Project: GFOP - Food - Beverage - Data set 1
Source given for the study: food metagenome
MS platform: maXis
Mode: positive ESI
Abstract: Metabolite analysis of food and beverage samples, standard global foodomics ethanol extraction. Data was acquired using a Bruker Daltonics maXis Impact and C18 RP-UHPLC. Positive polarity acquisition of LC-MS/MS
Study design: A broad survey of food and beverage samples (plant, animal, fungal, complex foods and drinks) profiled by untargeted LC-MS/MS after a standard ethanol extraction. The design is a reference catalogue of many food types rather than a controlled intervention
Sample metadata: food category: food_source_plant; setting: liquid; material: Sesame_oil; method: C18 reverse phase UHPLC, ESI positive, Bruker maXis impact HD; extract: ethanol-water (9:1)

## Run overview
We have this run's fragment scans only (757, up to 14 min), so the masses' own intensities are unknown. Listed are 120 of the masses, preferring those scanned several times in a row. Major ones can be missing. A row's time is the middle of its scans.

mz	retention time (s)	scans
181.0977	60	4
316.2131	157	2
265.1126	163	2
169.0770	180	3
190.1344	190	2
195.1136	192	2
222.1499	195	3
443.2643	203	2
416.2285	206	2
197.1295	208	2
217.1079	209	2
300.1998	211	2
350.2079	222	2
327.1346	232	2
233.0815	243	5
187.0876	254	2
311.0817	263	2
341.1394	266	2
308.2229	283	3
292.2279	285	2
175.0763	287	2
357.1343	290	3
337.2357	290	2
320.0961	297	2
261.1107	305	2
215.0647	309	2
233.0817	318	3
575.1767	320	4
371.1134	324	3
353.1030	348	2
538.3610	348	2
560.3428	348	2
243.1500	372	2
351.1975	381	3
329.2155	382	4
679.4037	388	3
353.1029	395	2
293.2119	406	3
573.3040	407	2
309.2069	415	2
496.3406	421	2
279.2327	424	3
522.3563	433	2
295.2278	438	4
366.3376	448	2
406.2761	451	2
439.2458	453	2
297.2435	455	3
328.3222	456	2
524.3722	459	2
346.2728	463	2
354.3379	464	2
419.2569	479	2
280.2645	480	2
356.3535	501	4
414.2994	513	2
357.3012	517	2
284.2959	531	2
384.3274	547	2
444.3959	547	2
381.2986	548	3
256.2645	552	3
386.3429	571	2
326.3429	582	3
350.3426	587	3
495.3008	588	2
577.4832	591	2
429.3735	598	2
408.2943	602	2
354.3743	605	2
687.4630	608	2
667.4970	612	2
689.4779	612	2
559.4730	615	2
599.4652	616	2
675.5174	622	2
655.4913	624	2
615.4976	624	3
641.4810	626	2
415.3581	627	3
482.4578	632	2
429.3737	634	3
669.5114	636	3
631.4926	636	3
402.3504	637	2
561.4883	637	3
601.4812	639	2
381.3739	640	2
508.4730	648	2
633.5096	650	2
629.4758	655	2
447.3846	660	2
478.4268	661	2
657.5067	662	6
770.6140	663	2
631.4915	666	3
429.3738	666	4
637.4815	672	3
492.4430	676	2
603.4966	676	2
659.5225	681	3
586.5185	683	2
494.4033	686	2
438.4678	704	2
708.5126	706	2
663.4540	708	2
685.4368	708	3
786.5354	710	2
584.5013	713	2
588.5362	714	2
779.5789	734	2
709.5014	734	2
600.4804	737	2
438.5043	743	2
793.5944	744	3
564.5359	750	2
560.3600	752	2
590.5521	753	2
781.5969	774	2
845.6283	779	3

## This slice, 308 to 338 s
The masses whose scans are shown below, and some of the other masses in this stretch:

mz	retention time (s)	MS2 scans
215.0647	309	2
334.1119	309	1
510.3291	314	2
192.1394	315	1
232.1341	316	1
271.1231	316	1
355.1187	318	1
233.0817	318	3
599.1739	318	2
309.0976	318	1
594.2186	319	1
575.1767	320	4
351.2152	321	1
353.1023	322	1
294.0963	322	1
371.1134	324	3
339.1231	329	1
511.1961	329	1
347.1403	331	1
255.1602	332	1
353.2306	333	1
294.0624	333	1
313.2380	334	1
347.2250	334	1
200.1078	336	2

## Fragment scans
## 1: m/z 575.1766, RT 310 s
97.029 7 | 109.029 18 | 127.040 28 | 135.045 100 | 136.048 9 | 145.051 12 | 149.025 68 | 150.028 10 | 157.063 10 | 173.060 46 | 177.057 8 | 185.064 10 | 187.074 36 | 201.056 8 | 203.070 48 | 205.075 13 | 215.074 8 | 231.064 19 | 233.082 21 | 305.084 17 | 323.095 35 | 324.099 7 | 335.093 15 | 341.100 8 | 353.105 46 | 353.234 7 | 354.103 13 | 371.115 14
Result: Ion C28H31O13+, likely [M+H]+ of C28H30O13; structure open.
Ranked candidates for C28H30O13 [M+H]+:
  CC(=O)OCC1OC(OC2OC(c3ccc4c(c3)OCO4)C3COC(c4ccc5c(c4)OCO5)C23)C(O)C(O)C1O 0.32
  something else 0.68
Peaks:
  m/z 371.115 C20H19O7+
  m/z 353.105 C20H17O6+
  m/z 335.093 C20H15O5+
  m/z 323.095 C19H15O5+
  m/z 305.084 C19H13O4+
  m/z 233.082 C13H13O4+
  m/z 201.056 C12H9O3+
  m/z 177.057 C10H9O3+
  m/z 173.060 C11H9O2+
  m/z 149.025 C8H5O3+
  m/z 145.051 C6H9O4+
  m/z 135.045 C8H7O2+
  m/z 127.040 C6H7O3+
  m/z 109.029 C6H5O2+
  m/z 97.029 C5H5O2+

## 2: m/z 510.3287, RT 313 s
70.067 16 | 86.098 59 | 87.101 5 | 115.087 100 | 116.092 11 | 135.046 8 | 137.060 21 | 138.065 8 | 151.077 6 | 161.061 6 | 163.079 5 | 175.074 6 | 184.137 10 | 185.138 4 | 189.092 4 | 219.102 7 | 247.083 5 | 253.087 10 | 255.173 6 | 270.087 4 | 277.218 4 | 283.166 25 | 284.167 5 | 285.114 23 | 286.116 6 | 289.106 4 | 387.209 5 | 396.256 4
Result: Ion formula probably C25H44N5O6+. The call may need more than this one scan.
Ranked candidates for C25H43N5O6 [M+H]+:
  CC(C)C(N)C(=O)NC(C(=O)NC(C(=O)N1CCCC1C(=O)N1CCCC1C(=O)O)C(C)C)C(C)C 0.42
  something else 0.58
Peaks:
  m/z 255.173 C13H23N2O3+
  m/z 253.087 C16H13O3+
  m/z 247.083 C11H11N4O3+
  m/z 219.102 C13H15O3+
  m/z 189.092 C12H13O2+
  m/z 161.061 C10H9O2+
  m/z 151.077 C9H11O2+
  m/z 135.046 C8H7O2+
  m/z 115.087 C5H11N2O+

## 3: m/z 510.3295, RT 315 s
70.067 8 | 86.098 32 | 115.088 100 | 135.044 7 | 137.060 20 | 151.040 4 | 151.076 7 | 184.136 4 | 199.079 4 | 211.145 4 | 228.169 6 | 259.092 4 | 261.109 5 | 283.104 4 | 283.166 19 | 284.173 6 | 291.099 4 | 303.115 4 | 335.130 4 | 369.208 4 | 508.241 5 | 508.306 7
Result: Ion formula probably C25H44N5O6+. The call may need more than this one scan.
Ranked candidates for C25H43N5O6 [M+H]+:
  CC(C)C(N)C(=O)NC(C(=O)NC(C(=O)N1CCCC1C(=O)N1CCCC1C(=O)O)C(C)C)C(C)C 0.49
  something else 0.51
Peaks:
  m/z 284.173 C12H22N5O3+
  m/z 261.109 C10H17N2O6+
  m/z 211.145 C11H19N2O2+
  m/z 184.136 C10H18NO2+
  m/z 151.076 C9H11O2+
  m/z 137.060 C8H9O2+
  m/z 115.088 C5H11N2O+
  m/z 70.067 C4H8N+

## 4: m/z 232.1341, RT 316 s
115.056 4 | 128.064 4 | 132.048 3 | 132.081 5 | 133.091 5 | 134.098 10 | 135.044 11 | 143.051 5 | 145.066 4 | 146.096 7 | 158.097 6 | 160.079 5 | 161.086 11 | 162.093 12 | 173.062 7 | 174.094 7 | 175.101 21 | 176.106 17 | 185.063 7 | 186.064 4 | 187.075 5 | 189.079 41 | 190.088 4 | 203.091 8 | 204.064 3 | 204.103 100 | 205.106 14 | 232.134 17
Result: Ion formula C14H18NO2+; adduct and structure open.
Ranked candidates for C14H17NO2 [M+H]+:
  6-ethoxy-2,2,4-trimethylquinolin-8-one, CCOC1=CC(=O)C2=NC(C)(C)C=C(C)C2=C1 0.16
  something else 0.84
Peaks:
  m/z 232.134 C14H18NO2+ precursor
  m/z 204.103 C12H14NO2+
  m/z 189.079 C11H11NO2+•
  m/z 175.101 C11H13NO+•
  m/z 173.062 C11H9O2+
  m/z 162.093 C10H12NO+
  m/z 158.097 C11H12N+
  m/z 143.051 C10H7O+
  m/z 135.044 C8H7O2+
  m/z 134.098 C9H12N+
  m/z 132.081 C9H10N+

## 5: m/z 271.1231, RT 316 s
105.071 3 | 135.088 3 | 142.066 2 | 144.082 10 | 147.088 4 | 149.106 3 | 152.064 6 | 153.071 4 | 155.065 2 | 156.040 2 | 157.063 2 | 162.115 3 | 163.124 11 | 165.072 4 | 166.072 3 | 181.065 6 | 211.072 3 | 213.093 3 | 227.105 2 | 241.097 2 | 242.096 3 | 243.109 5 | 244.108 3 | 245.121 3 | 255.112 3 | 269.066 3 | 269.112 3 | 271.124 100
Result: Low-mass fragments fit 163.124 C10H15N2+, 144.082 C10H10N+, 142.066 C10H8N+, 105.071 C8H9+.

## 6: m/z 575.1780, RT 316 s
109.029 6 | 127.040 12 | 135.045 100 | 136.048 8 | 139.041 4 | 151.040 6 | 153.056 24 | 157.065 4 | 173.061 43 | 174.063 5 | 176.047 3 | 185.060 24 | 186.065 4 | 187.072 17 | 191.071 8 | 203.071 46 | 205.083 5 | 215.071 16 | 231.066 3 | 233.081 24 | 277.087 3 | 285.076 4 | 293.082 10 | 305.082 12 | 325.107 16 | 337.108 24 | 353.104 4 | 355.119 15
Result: Ion C28H31O13+, likely [M+H]+ of C28H30O13; structure open. Class: Lignan glycosides.
Ranked candidates for C28H30O13 [M+H]+:
  CC(=O)OCC1OC(Oc2cc3c(cc2C2OCC4C(c5ccc6c(c5)OCO6)OCC24)OCO3)C(O)C(O)C1O (in silico) 0.19
  something else 0.81
Peaks:
  m/z 355.119 C20H19O6+
  m/z 353.104 C20H17O6+
  m/z 337.108 C20H17O5+
  m/z 305.082 C19H13O4+
  m/z 293.082 C18H13O4+
  m/z 215.071 C13H11O3+
  m/z 203.071 C12H11O3+
  m/z 191.071 C11H11O3+
  m/z 185.060 C12H9O2+
  m/z 173.061 C11H9O2+
  m/z 153.056 C8H9O3+
  m/z 151.040 C8H7O3+
  m/z 135.045 C8H7O2+
  m/z 127.040 C6H7O3+
  m/z 109.029 C6H5O2+

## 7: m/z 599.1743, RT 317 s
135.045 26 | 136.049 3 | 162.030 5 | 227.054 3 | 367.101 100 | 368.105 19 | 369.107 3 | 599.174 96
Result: Ion C28H32NaO13+, likely [M+Na]+ of C28H32O13; structure open.
Peaks:
  m/z 599.174 C28H32NaO13+ precursor
  m/z 367.101 C15H20NaO9+
  m/z 135.045 C8H7O2+

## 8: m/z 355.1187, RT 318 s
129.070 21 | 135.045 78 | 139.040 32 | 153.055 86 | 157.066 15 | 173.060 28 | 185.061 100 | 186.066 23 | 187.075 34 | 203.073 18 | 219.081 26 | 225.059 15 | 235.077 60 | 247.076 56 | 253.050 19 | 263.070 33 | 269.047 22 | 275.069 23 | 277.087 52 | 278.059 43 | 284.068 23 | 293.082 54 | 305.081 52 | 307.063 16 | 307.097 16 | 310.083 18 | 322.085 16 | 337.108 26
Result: Ion formula C20H19O6+; adduct and structure open.
Peaks:
  m/z 337.108 C20H17O5+
  m/z 322.085 C19H14O5+•
  m/z 307.097 C19H15O4+
  m/z 307.063 C18H11O5+
  m/z 305.081 C19H13O4+
  m/z 293.082 C18H13O4+
  m/z 278.059 C17H10O4+•
  m/z 277.087 C18H13O3+
  m/z 269.047 C15H9O5+
  m/z 263.070 C17H11O3+
  m/z 253.050 C15H9O4+
  m/z 247.076 C17H11O2+
  m/z 235.077 C16H11O2+
  m/z 219.081 C16H11O+
  m/z 203.073 C12H11O3+
  m/z 185.061 C12H9O2+
  m/z 173.060 C11H9O2+
  m/z 157.066 C11H9O+
  m/z 153.055 C8H9O3+
  m/z 139.040 C7H7O3+
  m/z 135.045 C8H7O2+
  m/z 129.070 C10H9+

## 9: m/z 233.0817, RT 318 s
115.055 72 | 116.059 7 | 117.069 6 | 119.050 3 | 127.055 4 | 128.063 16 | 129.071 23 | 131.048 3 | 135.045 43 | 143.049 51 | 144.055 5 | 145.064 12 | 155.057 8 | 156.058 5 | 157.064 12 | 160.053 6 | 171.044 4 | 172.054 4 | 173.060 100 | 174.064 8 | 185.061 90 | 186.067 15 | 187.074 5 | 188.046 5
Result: Ion formula C13H13O4+; adduct and structure open. Class: Benzodioxoles.
Peaks:
  m/z 185.061 C12H9O2+
  m/z 173.060 C11H9O2+
  m/z 171.044 C11H7O2+
  m/z 143.049 C10H7O+
  m/z 135.045 C8H7O2+
  m/z 129.071 C10H9+
  m/z 128.063 C10H8+•
  m/z 127.055 C10H7+
  m/z 115.055 C9H7+

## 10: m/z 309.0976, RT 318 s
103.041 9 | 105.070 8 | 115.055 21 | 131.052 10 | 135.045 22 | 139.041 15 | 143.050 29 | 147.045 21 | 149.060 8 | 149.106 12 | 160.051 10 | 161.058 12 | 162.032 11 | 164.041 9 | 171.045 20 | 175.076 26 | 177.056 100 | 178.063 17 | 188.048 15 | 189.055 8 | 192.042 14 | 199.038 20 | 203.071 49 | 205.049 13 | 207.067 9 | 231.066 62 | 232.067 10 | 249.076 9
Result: Ion C15H17O7+, likely [M+H]+ of C15H16O7; structure open.
Ranked candidates for C15H16O7 [M+H]+:
  COc1cc(O)c2c(=O)oc(CC(O)COC(C)=O)cc2c1 (in silico) 0.10
  something else 0.90
Peaks:
  m/z 249.076 C13H13O5+
  m/z 231.066 C13H11O4+
  m/z 207.067 C11H11O4+
  m/z 203.071 C12H11O3+
  m/z 192.042 C10H8O4+•
  m/z 189.055 C11H9O3+
  m/z 188.048 C11H8O3+•
  m/z 178.063 C10H10O3+•
  m/z 177.056 C10H9O3+
  m/z 175.076 C11H11O2+
  m/z 171.045 C11H7O2+
  m/z 162.032 C9H6O3+•
  m/z 149.060 C9H9O2+
  m/z 147.045 C9H7O2+
  m/z 143.050 C10H7O+
  m/z 135.045 C8H7O2+
  m/z 115.055 C9H7+
  m/z 105.070 C8H9+

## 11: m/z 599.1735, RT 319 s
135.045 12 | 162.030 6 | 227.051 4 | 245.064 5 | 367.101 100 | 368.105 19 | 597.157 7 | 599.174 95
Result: Ion C28H32NaO13+, likely [M+Na]+ of C28H32O13; structure open.
Peaks:
  m/z 599.174 C28H32NaO13+ precursor
  m/z 367.101 C15H20NaO9+
  m/z 245.064 C8H14NaO7+
  m/z 135.045 C8H7O2+

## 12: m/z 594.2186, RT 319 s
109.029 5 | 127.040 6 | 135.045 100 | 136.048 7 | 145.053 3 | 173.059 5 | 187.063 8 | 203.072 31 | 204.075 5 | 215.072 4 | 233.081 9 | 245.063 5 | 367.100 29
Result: Elutes with scan 7, and together they fit one molecule, C28H32O13, as [M+Na]+ there and [M+NH4]+ here. That would make the ion C28H36NO13+.
Peaks:
  m/z 245.063 C17H9O2+
  m/z 215.072 C13H11O3+
  m/z 203.072 C12H11O3+
  m/z 135.045 C8H7O2+
  m/z 127.040 C6H7O3+
  m/z 109.029 C6H5O2+

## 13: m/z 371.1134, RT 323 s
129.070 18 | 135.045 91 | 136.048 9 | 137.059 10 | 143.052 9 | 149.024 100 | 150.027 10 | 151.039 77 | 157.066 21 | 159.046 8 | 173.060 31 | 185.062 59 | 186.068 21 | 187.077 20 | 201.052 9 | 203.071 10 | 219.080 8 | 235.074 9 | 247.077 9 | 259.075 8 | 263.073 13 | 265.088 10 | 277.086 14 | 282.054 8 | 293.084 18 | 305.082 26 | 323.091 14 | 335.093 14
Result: [M+H]+ of C20H18O7; a weak lead is Oc1c(C2OCC3C(c4ccc5c(c4)OCO5)OCC23)ccc2c1OCO2 or something close to it.
Peaks:
  m/z 335.093 C20H15O5+
  m/z 323.091 C19H15O5+
  m/z 305.082 C19H13O4+
  m/z 293.084 C18H13O4+
  m/z 265.088 C17H13O3+
  m/z 263.073 C17H11O3+
  m/z 247.077 C17H11O2+
  m/z 203.071 C12H11O3+
  m/z 187.077 C12H11O2+
  m/z 185.062 C12H9O2+
  m/z 173.060 C11H9O2+
  m/z 159.046 C10H7O2+
  m/z 157.066 C11H9O+
  m/z 151.039 C8H7O3+
  m/z 149.024 C8H5O3+
  m/z 135.045 C8H7O2+
  m/z 129.070 C10H9+

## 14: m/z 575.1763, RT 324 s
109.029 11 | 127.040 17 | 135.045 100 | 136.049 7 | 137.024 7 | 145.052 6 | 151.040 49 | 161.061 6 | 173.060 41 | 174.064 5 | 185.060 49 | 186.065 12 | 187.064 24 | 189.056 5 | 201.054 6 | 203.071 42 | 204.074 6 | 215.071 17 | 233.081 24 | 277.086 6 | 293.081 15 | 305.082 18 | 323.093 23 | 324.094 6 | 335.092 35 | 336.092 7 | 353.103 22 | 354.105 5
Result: Ion C28H31O13+, likely [M+H]+ of C28H30O13; structure open.
Ranked candidates for C28H30O13 [M+H]+:
  CC(=O)OCC1OC(Oc2cc3c(cc2C2OCC4C(c5ccc6c(c5)OCO6)OCC24)OCO3)C(O)C(O)C1O (in silico) 0.19
  something else 0.81
Peaks:
  m/z 353.103 C20H17O6+
  m/z 335.092 C20H15O5+
  m/z 323.093 C19H15O5+
  m/z 305.082 C19H13O4+
  m/z 277.086 C18H13O3+
  m/z 233.081 C13H13O4+
  m/z 215.071 C13H11O3+
  m/z 203.071 C12H11O3+
  m/z 189.056 C11H9O3+
  m/z 185.060 C12H9O2+
  m/z 173.060 C11H9O2+
  m/z 161.061 C10H9O2+
  m/z 151.040 C8H7O3+
  m/z 145.052 C6H9O4+
  m/z 137.024 C7H5O3+
  m/z 135.045 C8H7O2+
  m/z 127.040 C6H7O3+
  m/z 109.029 C6H5O2+

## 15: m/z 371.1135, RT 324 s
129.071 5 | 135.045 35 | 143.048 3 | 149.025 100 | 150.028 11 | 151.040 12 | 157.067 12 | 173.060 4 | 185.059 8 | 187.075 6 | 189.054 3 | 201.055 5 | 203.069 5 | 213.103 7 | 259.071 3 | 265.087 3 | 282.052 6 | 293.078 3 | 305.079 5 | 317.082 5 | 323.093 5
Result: Ion C20H19O7+, likely [M+H]+ of C20H18O7; structure open. Class: Furanoid lignans.
Ranked candidates for C20H18O7 [M+H]+:
  Sesaminone, O=C(c1ccc2c(c1)OCO2)C1COC(c2ccc3c(c2)OCO3)C1CO 0.15
  4-Hydroxysesamin, OC1OC(c2ccc3c(c2)OCO3)C2COC(c3ccc4c(c3)OCO4)C12 0.09
  paulownin, OC12COC(c3ccc4c(c3)OCO4)C1COC2c1ccc2c(c1)OCO2 0.07
  OC1OCC2C(c3ccc4c(c3)OCO4)OC(c3ccc4c(c3)OCO4)C12 0.03
  OC1(c2ccc3c(c2)OCO3)OCC2C(c3ccc4c(c3)OCO4)OCC21 (in silico) 0.03
  something else 0.63
Peaks:
  m/z 323.093 C19H15O5+
  m/z 317.082 C20H13O4+
  m/z 201.055 C12H9O3+
  m/z 173.060 C11H9O2+
  m/z 151.040 C8H7O3+
  m/z 149.025 C8H5O3+
  m/z 135.045 C8H7O2+
  m/z 129.071 C10H9+

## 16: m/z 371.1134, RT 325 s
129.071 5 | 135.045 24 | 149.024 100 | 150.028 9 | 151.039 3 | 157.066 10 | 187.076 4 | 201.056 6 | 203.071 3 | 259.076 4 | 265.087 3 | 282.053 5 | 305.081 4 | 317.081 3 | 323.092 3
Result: Ion C20H19O7+, likely [M+H]+ of C20H18O7; structure open.
Ranked candidates for C20H18O7 [M+H]+:
  Sesaminone, O=C(c1ccc2c(c1)OCO2)C1COC(c2ccc3c(c2)OCO3)C1CO 0.15
  4-Hydroxysesamin, OC1OC(c2ccc3c(c2)OCO3)C2COC(c3ccc4c(c3)OCO4)C12 0.09
  paulownin, OC12COC(c3ccc4c(c3)OCO4)C1COC2c1ccc2c(c1)OCO2 0.07
  OC1OCC2C(c3ccc4c(c3)OCO4)OC(c3ccc4c(c3)OCO4)C12 0.03
  OC1(c2ccc3c(c2)OCO3)OCC2C(c3ccc4c(c3)OCO4)OCC21 (in silico) 0.03
  something else 0.63
Peaks:
  m/z 201.056 C12H9O3+
  m/z 157.066 C11H9O+
  m/z 149.024 C8H5O3+
  m/z 135.045 C8H7O2+
  m/z 129.071 C10H9+

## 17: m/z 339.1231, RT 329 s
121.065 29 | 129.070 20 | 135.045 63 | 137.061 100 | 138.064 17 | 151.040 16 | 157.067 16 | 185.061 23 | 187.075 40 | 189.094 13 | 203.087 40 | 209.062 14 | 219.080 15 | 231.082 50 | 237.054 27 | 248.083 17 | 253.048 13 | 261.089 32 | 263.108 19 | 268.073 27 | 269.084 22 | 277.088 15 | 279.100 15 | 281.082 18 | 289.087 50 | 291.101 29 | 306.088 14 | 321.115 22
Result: Ion formula C20H19O5+; adduct and structure open.
Peaks:
  m/z 321.115 C20H17O4+
  m/z 289.087 C19H13O3+
  m/z 281.082 C17H13O4+
  m/z 277.088 C18H13O3+
  m/z 269.084 C16H13O4+
  m/z 263.108 C18H15O2+
  m/z 248.083 C17H12O2+•
  m/z 231.082 C17H11O+
  m/z 209.062 C14H9O2+
  m/z 203.087 C16H11+
  m/z 185.061 C12H9O2+
  m/z 151.040 C8H7O3+
  m/z 137.061 C8H9O2+
  m/z 135.045 C8H7O2+
  m/z 129.070 C10H9+
  m/z 121.065 C8H9O+

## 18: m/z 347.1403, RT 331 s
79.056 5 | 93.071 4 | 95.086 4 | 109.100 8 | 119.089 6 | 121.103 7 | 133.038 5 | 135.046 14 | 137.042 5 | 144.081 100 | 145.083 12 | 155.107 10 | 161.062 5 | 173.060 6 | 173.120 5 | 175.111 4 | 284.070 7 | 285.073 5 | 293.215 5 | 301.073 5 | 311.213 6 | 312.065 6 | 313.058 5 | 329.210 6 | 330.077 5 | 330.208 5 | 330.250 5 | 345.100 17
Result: Low-mass fragments fit 144.081 C10H10N+, 121.103 C9H13+.

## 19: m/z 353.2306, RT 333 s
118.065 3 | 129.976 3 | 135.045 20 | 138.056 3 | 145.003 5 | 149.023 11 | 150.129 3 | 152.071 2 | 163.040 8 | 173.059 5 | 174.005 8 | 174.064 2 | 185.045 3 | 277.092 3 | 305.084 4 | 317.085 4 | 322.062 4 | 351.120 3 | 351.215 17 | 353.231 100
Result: Low-mass fragments fit 150.129 C10H16N+, 138.056 C7H8NO2+.

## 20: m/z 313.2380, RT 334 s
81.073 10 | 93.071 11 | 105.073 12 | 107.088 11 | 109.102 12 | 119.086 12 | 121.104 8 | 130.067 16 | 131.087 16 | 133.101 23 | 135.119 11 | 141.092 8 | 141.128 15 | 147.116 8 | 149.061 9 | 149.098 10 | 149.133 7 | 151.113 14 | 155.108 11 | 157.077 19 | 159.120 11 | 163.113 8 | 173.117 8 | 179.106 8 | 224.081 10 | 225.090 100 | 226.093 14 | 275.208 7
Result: Ion formula probably C18H33O4+. Some main peaks are unassigned, so the spectrum may be mixed.

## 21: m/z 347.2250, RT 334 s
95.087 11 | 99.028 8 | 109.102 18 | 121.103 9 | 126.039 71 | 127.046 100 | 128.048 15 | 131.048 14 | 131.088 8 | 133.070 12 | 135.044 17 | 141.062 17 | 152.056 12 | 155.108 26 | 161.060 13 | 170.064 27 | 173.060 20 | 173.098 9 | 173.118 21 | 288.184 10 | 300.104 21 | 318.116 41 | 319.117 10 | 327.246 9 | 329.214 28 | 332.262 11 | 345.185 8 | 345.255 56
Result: Neutral losses: H2O to 329.214. Low-mass fragments fit 121.103 C9H13+, 109.102 C8H13+, 95.087 C7H11+.

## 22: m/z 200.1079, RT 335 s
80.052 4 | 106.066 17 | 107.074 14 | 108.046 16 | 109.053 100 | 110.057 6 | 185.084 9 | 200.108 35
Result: Ion C13H14NO+, likely [M+H]+ of C13H13NO; structure open. Class: Benzene and substituted derivatives.
Peaks:
  m/z 200.108 C13H14NO+ precursor
  m/z 109.053 C6H7NO+•
  m/z 108.046 C6H6NO+
  m/z 107.074 C7H9N+•
  m/z 106.066 C7H8N+

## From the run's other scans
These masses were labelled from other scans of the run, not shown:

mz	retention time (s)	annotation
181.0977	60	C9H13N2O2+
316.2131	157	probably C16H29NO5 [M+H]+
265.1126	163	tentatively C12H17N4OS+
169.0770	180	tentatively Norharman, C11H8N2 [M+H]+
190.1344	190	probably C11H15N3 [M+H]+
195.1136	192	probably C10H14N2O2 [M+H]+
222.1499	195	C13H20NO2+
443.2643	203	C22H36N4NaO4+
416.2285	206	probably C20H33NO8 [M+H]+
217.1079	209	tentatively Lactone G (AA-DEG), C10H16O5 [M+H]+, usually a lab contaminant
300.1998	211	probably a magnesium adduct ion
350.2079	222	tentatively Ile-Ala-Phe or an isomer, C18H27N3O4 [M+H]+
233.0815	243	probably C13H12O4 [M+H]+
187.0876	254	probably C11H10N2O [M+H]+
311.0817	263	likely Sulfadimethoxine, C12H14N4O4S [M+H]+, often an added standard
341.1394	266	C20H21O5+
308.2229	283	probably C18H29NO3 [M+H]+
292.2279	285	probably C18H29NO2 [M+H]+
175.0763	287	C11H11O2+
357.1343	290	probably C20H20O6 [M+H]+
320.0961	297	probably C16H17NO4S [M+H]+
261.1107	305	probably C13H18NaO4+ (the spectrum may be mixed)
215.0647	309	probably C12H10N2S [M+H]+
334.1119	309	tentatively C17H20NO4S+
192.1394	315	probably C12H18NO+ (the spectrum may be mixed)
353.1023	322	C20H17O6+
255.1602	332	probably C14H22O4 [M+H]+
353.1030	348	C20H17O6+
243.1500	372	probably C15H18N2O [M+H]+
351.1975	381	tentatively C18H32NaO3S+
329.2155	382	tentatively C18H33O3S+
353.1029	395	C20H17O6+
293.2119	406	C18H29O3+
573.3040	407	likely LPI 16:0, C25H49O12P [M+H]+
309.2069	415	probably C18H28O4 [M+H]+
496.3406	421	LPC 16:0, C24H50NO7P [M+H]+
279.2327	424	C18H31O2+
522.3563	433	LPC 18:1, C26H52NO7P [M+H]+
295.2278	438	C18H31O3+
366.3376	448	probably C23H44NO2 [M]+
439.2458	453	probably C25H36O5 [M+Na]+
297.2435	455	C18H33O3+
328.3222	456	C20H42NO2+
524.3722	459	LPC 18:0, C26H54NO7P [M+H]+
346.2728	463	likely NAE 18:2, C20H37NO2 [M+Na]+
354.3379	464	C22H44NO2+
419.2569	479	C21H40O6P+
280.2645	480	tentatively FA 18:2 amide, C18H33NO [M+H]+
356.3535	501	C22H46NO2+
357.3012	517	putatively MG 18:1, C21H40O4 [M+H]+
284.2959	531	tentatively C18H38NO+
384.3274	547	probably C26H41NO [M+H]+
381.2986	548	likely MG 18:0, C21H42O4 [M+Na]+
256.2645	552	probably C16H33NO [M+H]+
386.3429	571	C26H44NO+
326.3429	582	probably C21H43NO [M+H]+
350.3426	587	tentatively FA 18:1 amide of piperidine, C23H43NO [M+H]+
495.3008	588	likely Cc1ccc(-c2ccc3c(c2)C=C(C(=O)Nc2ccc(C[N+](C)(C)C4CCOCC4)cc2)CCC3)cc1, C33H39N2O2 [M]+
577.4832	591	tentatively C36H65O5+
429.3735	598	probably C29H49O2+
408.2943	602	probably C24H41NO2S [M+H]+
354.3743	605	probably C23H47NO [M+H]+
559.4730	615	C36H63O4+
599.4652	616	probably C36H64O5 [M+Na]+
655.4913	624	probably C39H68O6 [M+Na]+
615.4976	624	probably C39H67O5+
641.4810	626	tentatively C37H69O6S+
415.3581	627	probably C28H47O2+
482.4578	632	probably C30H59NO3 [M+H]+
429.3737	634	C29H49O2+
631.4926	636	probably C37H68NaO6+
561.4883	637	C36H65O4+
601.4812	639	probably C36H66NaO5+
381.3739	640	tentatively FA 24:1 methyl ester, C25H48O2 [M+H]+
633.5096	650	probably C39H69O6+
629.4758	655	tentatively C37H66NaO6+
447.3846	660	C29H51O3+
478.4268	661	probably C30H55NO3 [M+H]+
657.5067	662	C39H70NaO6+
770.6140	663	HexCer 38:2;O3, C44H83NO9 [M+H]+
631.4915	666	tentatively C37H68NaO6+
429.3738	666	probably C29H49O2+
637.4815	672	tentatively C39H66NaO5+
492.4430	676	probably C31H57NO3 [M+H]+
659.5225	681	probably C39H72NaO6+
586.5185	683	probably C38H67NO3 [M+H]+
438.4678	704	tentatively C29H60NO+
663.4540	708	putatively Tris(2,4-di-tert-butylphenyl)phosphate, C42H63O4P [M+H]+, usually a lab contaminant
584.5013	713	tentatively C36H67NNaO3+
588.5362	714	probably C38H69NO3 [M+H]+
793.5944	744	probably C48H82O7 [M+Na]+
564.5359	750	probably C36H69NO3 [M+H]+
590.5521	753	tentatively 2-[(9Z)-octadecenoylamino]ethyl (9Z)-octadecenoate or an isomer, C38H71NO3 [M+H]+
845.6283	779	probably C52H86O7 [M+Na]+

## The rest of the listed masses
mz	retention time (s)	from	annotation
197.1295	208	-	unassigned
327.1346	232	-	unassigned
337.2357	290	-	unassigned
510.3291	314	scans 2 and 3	tentatively C25H44N5O6+
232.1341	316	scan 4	C14H18NO2+
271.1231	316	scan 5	unassigned
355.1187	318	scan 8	C20H19O6+
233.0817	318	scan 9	C13H13O4+
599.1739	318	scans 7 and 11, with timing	probably [M+Na]+ of the molecule that gives 594.2186 (C28H32O13)
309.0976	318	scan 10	probably C15H16O7 [M+H]+
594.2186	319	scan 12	probably C28H32O13 [M+NH4]+
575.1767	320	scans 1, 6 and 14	probably C28H30O13 [M+H]+
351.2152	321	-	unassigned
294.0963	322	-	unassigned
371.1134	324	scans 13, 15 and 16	tentatively Oc1c(C2OCC3C(c4ccc5c(c4)OCO5)OCC23)ccc2c1OCO2 or an isomer, C20H18O7 [M+H]+
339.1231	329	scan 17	C20H19O5+
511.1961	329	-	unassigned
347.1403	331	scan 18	unassigned
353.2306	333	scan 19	unassigned
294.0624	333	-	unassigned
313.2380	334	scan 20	tentatively C18H33O4+ (the spectrum may be mixed)
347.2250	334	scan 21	unassigned
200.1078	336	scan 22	probably C13H13NO [M+H]+
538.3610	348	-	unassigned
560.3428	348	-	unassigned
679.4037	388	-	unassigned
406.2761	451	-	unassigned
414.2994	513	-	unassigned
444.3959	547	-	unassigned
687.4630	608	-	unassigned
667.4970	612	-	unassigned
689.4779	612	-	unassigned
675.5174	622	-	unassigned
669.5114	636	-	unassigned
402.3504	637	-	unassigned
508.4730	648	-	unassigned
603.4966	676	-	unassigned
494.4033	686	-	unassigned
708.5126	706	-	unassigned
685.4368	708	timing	probably [M+Na]+ of the molecule that gives 663.4540 (putatively Tris(2,4-di-tert-butylphenyl)phosphate), usually a lab contaminant
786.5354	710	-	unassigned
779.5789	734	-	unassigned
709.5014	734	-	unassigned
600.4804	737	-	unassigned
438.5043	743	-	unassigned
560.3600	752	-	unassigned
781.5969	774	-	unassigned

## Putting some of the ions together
- At 319 s, 2 masses probably come from one molecule, C28H32O13: 594.2186 [M+NH4]+ and 599.1739 [M+Na]+.
- At 708 s, 2 masses probably come from one molecule, putatively Tris(2,4-di-tert-butylphenyl)phosphate (C42H63O4P), usually a lab contaminant: 663.4540 [M+H]+ and 685.4368 [M+Na]+.